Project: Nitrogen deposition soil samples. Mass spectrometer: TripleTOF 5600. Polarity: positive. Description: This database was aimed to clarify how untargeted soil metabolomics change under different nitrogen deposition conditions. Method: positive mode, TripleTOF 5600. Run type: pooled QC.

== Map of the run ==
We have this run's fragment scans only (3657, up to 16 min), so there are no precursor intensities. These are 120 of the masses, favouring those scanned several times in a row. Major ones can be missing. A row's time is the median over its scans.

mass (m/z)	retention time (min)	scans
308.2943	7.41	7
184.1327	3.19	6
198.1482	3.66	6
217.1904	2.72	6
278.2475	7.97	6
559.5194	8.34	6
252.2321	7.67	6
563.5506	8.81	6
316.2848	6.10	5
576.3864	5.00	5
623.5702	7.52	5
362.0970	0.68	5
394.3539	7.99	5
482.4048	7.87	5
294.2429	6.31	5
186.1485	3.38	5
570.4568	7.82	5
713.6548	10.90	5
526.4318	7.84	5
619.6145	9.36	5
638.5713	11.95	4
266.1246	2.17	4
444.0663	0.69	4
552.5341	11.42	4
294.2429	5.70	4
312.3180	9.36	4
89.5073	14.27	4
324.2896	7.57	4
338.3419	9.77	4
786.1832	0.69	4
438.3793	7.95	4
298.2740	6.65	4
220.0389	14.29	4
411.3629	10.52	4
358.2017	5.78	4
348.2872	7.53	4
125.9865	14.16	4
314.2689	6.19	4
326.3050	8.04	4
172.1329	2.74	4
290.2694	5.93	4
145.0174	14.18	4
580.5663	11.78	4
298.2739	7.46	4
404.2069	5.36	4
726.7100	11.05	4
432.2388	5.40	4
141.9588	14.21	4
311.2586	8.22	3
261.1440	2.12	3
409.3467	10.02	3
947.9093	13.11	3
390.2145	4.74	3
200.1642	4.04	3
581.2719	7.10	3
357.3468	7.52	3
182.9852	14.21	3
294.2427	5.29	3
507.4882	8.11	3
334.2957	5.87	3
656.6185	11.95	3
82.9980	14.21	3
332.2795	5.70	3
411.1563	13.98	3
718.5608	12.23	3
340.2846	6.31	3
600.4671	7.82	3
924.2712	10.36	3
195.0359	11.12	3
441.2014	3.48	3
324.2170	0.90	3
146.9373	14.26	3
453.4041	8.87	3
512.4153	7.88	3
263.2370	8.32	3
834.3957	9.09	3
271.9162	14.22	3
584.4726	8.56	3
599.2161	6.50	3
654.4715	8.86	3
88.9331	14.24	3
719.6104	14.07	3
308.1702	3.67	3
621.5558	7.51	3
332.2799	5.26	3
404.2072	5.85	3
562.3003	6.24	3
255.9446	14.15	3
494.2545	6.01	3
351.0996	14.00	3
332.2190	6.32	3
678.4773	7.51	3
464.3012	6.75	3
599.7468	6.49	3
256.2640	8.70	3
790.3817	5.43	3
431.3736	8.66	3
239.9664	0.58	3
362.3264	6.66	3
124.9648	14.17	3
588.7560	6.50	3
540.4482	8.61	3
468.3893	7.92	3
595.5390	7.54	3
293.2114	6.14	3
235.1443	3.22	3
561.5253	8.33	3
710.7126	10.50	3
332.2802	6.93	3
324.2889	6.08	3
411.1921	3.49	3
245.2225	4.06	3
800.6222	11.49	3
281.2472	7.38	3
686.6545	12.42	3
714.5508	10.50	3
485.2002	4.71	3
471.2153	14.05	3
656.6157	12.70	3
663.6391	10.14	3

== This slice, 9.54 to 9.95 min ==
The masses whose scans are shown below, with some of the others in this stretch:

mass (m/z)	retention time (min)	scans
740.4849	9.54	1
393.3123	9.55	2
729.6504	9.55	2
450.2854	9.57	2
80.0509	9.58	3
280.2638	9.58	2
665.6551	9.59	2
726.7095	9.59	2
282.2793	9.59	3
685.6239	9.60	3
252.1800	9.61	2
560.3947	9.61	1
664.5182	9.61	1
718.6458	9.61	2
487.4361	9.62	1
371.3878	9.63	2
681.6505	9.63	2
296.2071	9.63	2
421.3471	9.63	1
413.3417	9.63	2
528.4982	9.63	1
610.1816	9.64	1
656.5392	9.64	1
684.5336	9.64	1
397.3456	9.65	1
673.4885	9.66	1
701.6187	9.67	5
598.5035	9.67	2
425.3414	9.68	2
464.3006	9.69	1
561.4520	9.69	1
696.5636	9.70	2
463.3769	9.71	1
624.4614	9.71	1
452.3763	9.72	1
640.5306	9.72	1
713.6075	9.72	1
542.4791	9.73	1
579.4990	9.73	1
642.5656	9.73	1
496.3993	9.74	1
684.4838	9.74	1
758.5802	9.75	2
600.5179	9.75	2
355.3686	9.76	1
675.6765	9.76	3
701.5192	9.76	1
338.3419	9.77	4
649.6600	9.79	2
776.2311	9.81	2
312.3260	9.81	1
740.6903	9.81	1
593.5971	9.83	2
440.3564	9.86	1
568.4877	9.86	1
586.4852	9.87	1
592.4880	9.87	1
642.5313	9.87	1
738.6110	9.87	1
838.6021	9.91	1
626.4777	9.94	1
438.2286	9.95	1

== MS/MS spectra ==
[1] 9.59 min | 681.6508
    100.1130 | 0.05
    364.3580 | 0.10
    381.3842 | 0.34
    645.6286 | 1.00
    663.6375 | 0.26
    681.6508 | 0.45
The ion is C42H85N2O4+. Class: Fatty Acyls.
Peak formulas, by exact mass: 100.1130 = C6H14N+; 364.3580 = C24H46NO+; 381.3842 = C24H49N2O+; 645.6286 = C42H81N2O2+ (2 H2O lost); 663.6375 = C42H83N2O3+ (H2O lost); 681.6508 = precursor

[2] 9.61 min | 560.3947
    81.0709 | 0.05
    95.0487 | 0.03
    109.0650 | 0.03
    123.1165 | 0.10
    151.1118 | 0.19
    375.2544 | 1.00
[M+NH4]+ of TG 30:6, C33H50O6 (rule-based lipid annotation).
Peak formulas, by exact mass: 81.0709 = C6H9+; 123.1165 = C9H15+; 151.1118 = C10H15O+; 375.2544 = C23H35O4+

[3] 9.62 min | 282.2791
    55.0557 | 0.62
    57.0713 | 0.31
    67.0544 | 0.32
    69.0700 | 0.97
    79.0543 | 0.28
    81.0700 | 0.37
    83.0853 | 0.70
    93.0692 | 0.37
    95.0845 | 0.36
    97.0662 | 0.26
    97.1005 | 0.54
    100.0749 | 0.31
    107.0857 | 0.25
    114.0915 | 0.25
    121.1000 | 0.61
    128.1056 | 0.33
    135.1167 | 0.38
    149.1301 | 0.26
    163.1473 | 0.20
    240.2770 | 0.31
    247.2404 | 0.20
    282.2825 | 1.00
Fragments with one fitting formula: 97.1005 C7H13+, 83.0853 C6H11+, 81.0700 C6H9+, 79.0543 C6H7+, 69.0700 C5H9+, 67.0544 C5H7+. Formula: undetermined. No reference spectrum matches.

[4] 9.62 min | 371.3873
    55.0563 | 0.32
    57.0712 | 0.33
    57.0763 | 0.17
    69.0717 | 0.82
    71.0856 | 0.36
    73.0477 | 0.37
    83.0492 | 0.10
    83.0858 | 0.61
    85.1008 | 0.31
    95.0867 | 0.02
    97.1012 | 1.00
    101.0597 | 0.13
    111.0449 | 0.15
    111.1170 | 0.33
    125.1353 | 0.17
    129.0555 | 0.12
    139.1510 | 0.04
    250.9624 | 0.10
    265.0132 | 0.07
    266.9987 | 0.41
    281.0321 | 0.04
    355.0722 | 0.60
The ion is C24H51O2+. This scan alone may not settle the call.

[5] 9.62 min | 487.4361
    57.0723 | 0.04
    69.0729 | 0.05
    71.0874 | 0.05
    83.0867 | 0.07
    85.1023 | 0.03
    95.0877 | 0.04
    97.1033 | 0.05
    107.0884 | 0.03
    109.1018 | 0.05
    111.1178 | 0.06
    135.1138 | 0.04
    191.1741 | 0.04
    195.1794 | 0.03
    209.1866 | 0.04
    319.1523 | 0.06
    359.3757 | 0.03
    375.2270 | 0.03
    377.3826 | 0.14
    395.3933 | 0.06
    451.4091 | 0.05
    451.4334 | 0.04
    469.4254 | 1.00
The ion is C29H59O5+. Another ion of the same compound would help confirm this.
Peak formulas, by exact mass: 83.0867 = C6H11+; 109.1018 = C8H13+; 111.1178 = C8H15+; 469.4254 = C29H57O4+ (H2O lost)

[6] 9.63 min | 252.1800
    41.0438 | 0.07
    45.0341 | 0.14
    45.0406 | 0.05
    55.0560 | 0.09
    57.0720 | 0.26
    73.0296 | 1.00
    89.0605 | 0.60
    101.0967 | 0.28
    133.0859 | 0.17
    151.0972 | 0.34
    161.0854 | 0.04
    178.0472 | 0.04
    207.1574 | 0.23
Tentatively 2-[2-(2-butoxyethoxy)ethoxy]ethyl formate, CCCCOCCOCCOCCOC=O (C11H22O5, [M+NH4]+).
Peak formulas, by exact mass: 45.0341 = C2H5O+; 73.0296 = C3H5O2+; 89.0605 = C4H9O2+; 101.0967 = C6H13O+; 133.0859 = C6H13O3+; 151.0972 = C6H15O4+
Structure candidates for C11H22O5 [M+NH4]+, most likely first: 2-[2-(2-butoxyethoxy)ethoxy]ethyl formate, CCCCOCCOCCOCCOC=O 0.52; something else 0.48

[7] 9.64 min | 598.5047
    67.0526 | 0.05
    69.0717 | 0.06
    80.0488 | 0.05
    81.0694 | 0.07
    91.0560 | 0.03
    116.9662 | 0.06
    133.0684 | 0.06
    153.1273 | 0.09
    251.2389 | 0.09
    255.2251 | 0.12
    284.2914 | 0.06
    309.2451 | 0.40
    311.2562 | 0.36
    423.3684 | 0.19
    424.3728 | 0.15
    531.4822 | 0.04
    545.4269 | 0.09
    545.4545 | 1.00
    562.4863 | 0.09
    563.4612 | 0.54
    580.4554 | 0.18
Ion formula probably C35H68NO6+.
Peak formulas, by exact mass: 81.0694 = C6H9+; 153.1273 = C10H17O+; 251.2389 = C17H31O+; 309.2451 = C22H31N+•; 311.2562 = C19H35O3+; 545.4545 = C35H61O4+ (2 H2O + NH3 lost); 562.4863 = C35H64NO4+ (2 H2O lost)

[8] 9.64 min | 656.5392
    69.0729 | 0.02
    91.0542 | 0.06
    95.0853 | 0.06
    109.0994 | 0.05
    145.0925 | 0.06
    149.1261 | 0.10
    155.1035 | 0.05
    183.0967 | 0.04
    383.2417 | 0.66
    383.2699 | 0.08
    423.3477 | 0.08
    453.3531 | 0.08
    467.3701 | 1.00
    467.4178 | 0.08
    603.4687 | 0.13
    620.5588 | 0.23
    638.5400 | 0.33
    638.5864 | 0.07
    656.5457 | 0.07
Fragments with one fitting formula: 95.0853 C7H11+, 91.0542 C7H7+. Formula: undetermined. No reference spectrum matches.

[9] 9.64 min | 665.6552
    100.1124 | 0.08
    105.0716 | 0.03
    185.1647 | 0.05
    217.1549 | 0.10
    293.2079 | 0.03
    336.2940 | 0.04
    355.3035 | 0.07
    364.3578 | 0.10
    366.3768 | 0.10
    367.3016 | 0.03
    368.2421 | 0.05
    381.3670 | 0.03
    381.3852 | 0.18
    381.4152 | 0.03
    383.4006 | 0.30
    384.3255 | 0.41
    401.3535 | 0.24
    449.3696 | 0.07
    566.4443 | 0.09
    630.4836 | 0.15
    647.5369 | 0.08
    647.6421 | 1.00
C42H85N2O3+; most likely C42H84N2O3 as [M+H]+. No structure assigned. Class: Fatty Acyls. This scan alone may not settle the call.
Peak formulas, by exact mass: 100.1124 = C6H14N+; 185.1647 = C10H21N2O+; 217.1549 = C10H21N2O3+; 364.3578 = C24H46NO+; 381.3852 = C24H49N2O+; 383.4006 = C24H51N2O+; 647.6421 = C42H83N2O2+ (H2O lost)
Structure candidates for C42H84N2O3 [M+H]+, most likely first: CCCCCCCCCCCCCCCCCC(=O)NCCCCCCNC(=O)CCCCCCCCCCC(O)CCCCCC (in silico) 0.15; CCCCCCCCCCCCCCCCCC(=O)NCCCCCCNC(=O)CC(O)CCCCCCCCCCCCCCC (in silico) 0.03; something else 0.82

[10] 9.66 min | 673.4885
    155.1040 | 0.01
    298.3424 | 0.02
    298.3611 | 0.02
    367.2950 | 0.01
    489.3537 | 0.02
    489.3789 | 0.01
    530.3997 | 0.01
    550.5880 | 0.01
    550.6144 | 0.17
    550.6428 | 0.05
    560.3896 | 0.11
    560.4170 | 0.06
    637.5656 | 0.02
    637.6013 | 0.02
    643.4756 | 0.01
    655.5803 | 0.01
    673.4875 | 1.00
The ion is C36H66N4NaO6+. Another ion of the same compound would help confirm this.

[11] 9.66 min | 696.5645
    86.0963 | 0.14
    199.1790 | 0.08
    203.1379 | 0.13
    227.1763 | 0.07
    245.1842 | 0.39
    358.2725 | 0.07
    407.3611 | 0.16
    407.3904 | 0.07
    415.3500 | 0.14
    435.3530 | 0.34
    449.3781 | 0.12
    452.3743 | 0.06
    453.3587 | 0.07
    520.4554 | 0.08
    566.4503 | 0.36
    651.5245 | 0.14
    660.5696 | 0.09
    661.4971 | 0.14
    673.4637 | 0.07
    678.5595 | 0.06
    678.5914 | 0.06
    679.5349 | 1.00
Ion formula probably C38H74N5O6+.
Peak formulas, by exact mass: 86.0963 = C5H12N+; 227.1763 = C12H23N2O2+; 407.3904 = C27H51O2+; 435.3530 = C21H47N4O5+; 452.3743 = C27H50NO4+; 453.3587 = C27H49O5+; 566.4503 = C32H60N3O5+; 679.5349 = C38H71N4O6+ (NH3 lost)
Structure candidates for C38H70N4O6 [M+NH4]+, most likely first: CCCCCCCCCCCC1CC(=O)NC(CC(C)C)C(=O)NC(CC(C)C)C(=O)NC(CC(C)C)C(=O)NC(CC(C)C)C(=O)O1 (in silico) 0.11; something else 0.89

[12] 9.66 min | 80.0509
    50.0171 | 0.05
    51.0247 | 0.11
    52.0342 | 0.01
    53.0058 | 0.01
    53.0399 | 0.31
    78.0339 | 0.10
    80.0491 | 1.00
The ion is C5H6N+.

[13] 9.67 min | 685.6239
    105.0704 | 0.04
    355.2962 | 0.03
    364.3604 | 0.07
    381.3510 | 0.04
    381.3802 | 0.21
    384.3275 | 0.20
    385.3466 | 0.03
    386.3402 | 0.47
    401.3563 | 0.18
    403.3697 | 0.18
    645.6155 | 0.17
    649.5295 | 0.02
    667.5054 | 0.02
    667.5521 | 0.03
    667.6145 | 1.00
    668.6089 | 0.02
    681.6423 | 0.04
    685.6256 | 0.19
C44H81N2O3+; most likely C44H80N2O3 as [M+H]+. No structure assigned.
Peak formulas, by exact mass: 105.0704 = C8H9+; 384.3275 = C26H42NO+; 386.3402 = C26H44NO+; 403.3697 = C26H47N2O+; 645.6155 = C43H81O3+ (CN2 lost); 667.6145 = C44H79N2O2+ (H2O lost); 685.6256 = precursor
Structure candidates for C44H80N2O3 [M+H]+, most likely first: CCCCCCCCCCCCCCCCCC(=O)NCc1cccc(CNC(=O)CCCCCCCCCCC(O)CCCCCC)c1 0.16; CCCCCCCCCCCCCCCCCC(=O)NCc1cccc(CNC(=O)CCCCCCCCCCCCCCCCCO)c1 (in silico) 0.03; something else 0.81

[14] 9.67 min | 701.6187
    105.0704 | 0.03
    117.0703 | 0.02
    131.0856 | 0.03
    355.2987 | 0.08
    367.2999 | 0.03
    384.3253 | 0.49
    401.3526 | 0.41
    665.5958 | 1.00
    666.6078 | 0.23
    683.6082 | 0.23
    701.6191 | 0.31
Tentatively CCCCCCC(O)CCCCCCCCCCC(=O)NCc1cccc(CNC(=O)CCCCCCCCCCC(O)CCCCCC)c1 or a related isomer (C44H80N2O4, [M+H]+).
Peak formulas, by exact mass: 355.2987 = C25H39O+; 384.3253 = C26H42NO+; 401.3526 = C26H45N2O+; 665.5958 = C44H77N2O2+ (2 H2O lost); 666.6078 = C44H78N2O2+•; 683.6082 = C44H79N2O3+ (H2O lost); 701.6191 = precursor

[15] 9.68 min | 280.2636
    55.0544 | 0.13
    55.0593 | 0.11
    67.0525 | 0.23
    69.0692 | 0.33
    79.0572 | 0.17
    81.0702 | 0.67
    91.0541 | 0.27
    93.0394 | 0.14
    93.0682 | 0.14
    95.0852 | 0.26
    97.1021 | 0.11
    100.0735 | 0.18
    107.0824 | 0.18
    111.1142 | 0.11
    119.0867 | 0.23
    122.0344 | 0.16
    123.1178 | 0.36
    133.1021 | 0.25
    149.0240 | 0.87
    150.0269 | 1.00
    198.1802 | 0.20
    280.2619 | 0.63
The ion is C18H34NO+. Some main peaks are unassigned, so the spectrum may be mixed.

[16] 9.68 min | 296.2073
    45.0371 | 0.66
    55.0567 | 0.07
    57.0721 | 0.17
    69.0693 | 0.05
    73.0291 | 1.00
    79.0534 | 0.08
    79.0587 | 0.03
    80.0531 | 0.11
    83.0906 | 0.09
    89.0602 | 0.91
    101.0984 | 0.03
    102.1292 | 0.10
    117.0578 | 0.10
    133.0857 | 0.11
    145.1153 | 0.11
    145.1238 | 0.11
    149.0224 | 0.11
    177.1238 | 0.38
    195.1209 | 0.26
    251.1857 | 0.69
Precursor loses CH3NO to 251.1857. Fragments with one fitting formula: 89.0602 C4H9O2+, 73.0291 C3H5O2+, 69.0693 C5H9+. Formula candidates: C13H30NO6+, score 0.24. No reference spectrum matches.

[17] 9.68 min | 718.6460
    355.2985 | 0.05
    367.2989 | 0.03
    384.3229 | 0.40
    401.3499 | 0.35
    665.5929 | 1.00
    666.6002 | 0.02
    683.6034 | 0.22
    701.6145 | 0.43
C44H84N3O4+; most likely C44H80N2O4 as [M+NH4]+. No structure assigned.

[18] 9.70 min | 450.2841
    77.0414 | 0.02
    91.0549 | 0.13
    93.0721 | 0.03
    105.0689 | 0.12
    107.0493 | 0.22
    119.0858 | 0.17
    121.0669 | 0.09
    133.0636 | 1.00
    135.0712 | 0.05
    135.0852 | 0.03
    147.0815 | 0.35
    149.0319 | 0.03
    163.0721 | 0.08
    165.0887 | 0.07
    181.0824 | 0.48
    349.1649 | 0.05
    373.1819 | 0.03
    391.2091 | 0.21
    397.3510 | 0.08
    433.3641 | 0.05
Ion formula probably C25H40NO6+. This spectrum alone may not be enough to confirm it.

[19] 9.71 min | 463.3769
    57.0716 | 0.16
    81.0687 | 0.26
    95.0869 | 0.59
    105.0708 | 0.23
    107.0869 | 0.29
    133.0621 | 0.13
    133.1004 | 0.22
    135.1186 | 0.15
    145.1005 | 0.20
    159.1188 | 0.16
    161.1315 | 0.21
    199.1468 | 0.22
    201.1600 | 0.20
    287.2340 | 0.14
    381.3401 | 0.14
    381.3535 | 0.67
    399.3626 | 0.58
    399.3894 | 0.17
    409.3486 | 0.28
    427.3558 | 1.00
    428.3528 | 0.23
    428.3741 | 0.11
Ion formula probably C29H51O4+. This scan alone may not settle the call.
Peak formulas, by exact mass: 105.0708 = C8H9+; 133.1004 = C10H13+; 145.1005 = C11H13+; 161.1315 = C12H17+; 381.3535 = C28H45+; 399.3626 = C28H47O+ (CH2O2 + H2O lost); 409.3486 = C29H45O+ (3 H2O lost); 427.3558 = C29H47O2+ (2 H2O lost)
Structure candidates for C29H50O4 [M+H]+, most likely first: (3beta,22R,23R,24S)-3,22,23-Trihydroxystigmastan-6-one, CCC(C(C)C)C(O)C(O)C(C)C1CCC2C3CC(=O)C4CC(O)CCC4(C)C3CCC12C 0.10; C=CC(O)(CCC(C)C1CCC2C3CC(O)C4(O)CC(O)CCC4(C)C3CCC12C)C(C)C 0.04; something else 0.86

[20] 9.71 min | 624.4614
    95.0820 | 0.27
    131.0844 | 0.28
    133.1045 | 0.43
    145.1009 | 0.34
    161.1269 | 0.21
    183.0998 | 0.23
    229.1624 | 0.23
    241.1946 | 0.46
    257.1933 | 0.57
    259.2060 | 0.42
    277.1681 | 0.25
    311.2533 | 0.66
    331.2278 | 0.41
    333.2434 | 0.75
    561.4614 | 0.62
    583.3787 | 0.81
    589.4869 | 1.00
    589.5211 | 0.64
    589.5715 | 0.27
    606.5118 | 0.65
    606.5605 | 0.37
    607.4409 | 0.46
The ion is C39H62NO5+. This scan alone may not settle the call.

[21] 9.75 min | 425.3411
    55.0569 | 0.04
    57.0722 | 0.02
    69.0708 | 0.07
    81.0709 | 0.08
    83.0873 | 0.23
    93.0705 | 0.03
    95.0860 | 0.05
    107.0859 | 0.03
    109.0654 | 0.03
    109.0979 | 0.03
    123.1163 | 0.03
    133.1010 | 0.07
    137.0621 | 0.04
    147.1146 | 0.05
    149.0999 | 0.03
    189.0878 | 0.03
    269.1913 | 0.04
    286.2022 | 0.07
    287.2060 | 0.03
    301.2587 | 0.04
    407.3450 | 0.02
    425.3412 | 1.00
Ion formula probably C29H45O2+. This scan alone may not settle the call.

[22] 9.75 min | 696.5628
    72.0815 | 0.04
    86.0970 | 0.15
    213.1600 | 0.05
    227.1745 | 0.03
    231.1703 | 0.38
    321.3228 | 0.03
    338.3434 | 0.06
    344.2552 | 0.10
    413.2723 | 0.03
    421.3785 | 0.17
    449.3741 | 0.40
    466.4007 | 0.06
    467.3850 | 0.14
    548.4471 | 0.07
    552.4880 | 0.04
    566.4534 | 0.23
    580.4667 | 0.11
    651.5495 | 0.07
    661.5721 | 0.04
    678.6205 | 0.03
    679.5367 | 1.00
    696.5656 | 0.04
C38H74N5O6+; most likely C38H70N4O6 as [M+NH4]+. No structure assigned.
Peak formulas, by exact mass: 86.0970 = C5H12N+; 213.1600 = C11H21N2O2+; 231.1703 = C11H23N2O3+; 338.3434 = C22H44NO+; 344.2552 = C17H34N3O4+; 421.3785 = C26H49N2O2+; 449.3741 = C27H49N2O3+; 466.4007 = C27H52N3O3+; 467.3850 = C27H51N2O4+; 580.4667 = C33H62N3O5+; 679.5367 = C38H71N4O6+ (NH3 lost); 696.5656 = precursor

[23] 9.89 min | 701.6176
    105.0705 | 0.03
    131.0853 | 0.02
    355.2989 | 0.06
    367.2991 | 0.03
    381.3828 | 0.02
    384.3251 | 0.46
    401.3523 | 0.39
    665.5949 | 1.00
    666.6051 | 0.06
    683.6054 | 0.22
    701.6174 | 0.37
Tentatively CCCCCCC(O)CCCCCCCCCCC(=O)NCc1cccc(CNC(=O)CCCCCCCCCCC(O)CCCCCC)c1 or a related isomer (C44H80N2O4, [M+H]+).
Peak formulas, by exact mass: 355.2989 = C25H39O+; 384.3251 = C26H42NO+; 401.3523 = C26H45N2O+; 665.5949 = C44H77N2O2+ (2 H2O lost); 683.6054 = C44H79N2O3+ (H2O lost); 701.6174 = precursor

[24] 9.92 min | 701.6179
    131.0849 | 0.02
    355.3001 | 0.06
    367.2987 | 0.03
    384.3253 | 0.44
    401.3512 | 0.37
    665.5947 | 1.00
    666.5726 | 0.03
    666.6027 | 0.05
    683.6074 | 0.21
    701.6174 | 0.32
Tentatively CCCCCCC(O)CCCCCCCCCCC(=O)NCc1cccc(CNC(=O)CCCCCCCCCCC(O)CCCCCC)c1 or a related isomer (C44H80N2O4, [M+H]+).
Peak formulas, by exact mass: 355.3001 = C25H39O+; 384.3253 = C26H42NO+; 401.3512 = C26H45N2O+; 665.5947 = C44H77N2O2+ (2 H2O lost); 683.6074 = C44H79N2O3+ (H2O lost); 701.6174 = precursor

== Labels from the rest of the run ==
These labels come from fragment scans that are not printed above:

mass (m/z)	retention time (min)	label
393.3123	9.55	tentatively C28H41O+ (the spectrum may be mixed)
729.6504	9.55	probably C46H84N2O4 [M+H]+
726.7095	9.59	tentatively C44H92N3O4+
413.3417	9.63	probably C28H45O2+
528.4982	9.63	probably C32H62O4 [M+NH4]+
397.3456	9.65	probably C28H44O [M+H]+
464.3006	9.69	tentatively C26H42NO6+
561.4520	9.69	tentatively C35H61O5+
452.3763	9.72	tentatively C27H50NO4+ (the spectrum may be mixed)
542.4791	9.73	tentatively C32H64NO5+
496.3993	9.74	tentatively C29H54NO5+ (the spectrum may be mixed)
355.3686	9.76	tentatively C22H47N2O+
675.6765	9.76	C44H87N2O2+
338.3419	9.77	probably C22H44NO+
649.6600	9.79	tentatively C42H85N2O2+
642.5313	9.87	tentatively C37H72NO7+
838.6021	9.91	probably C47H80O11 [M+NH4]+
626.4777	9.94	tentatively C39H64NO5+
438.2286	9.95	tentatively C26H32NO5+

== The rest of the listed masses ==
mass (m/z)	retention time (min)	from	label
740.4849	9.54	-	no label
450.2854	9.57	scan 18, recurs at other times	tentatively C25H40NO6+ (perhaps background, or a peak's tail)
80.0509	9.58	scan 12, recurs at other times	probably C5H6N+ (perhaps background, or a peak's tail)
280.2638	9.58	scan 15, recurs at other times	probably C18H34NO+ (the spectrum may be mixed) (perhaps background, or a peak's tail)
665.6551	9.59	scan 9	probably C42H84N2O3 [M+H]+
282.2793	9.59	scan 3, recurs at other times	no label (perhaps background, or a peak's tail)
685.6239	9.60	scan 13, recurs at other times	probably C44H80N2O3 [M+H]+ (perhaps background, or a peak's tail)
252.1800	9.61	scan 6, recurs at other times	tentatively 2-[2-(2-butoxyethoxy)ethoxy]ethyl formate, C11H22O5 [M+NH4]+, usually a lab contaminant (perhaps background, or a peak's tail)
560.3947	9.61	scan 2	TG 30:6, C33H50O6 [M+NH4]+
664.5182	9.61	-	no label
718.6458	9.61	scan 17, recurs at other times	probably C44H80N2O4 [M+NH4]+ (perhaps background, or a peak's tail)
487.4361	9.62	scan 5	probably C29H59O5+
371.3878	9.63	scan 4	probably C24H51O2+
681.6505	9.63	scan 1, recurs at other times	C42H85N2O4+ (perhaps background, or a peak's tail)
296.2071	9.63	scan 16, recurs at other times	no label (perhaps background, or a peak's tail)
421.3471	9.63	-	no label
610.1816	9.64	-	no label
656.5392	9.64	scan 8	no label
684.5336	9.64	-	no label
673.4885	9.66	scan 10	probably C36H66N4NaO6+
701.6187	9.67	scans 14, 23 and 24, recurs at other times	tentatively CCCCCCC(O)CCCCCCCCCCC(=O)NCc1cccc(CNC(=O)CCCCCCCCCCC(O)CCCCCC)c1 or an isomer, C44H80N2O4 [M+H]+, usually a lab contaminant (perhaps background, or a peak's tail)
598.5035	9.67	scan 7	tentatively C35H68NO6+
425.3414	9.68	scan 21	tentatively C29H45O2+
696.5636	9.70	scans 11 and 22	probably C38H70N4O6 [M+NH4]+
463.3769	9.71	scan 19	tentatively C29H51O4+
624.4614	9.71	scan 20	probably C39H62NO5+
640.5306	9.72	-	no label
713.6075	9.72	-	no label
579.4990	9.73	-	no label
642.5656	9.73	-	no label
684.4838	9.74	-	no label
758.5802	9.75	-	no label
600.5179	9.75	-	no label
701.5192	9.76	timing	probably [M+Na]+ of the molecule that gives 696.5636 (C38H70N4O6)
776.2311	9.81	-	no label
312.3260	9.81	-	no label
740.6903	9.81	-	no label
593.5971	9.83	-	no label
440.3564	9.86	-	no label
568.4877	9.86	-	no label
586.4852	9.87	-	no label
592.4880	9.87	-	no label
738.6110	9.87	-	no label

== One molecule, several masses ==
- At 9.70 min, 2 masses probably come from one molecule, C38H70N4O6: 696.5636 [M+NH4]+ and 701.5192 [M+Na]+.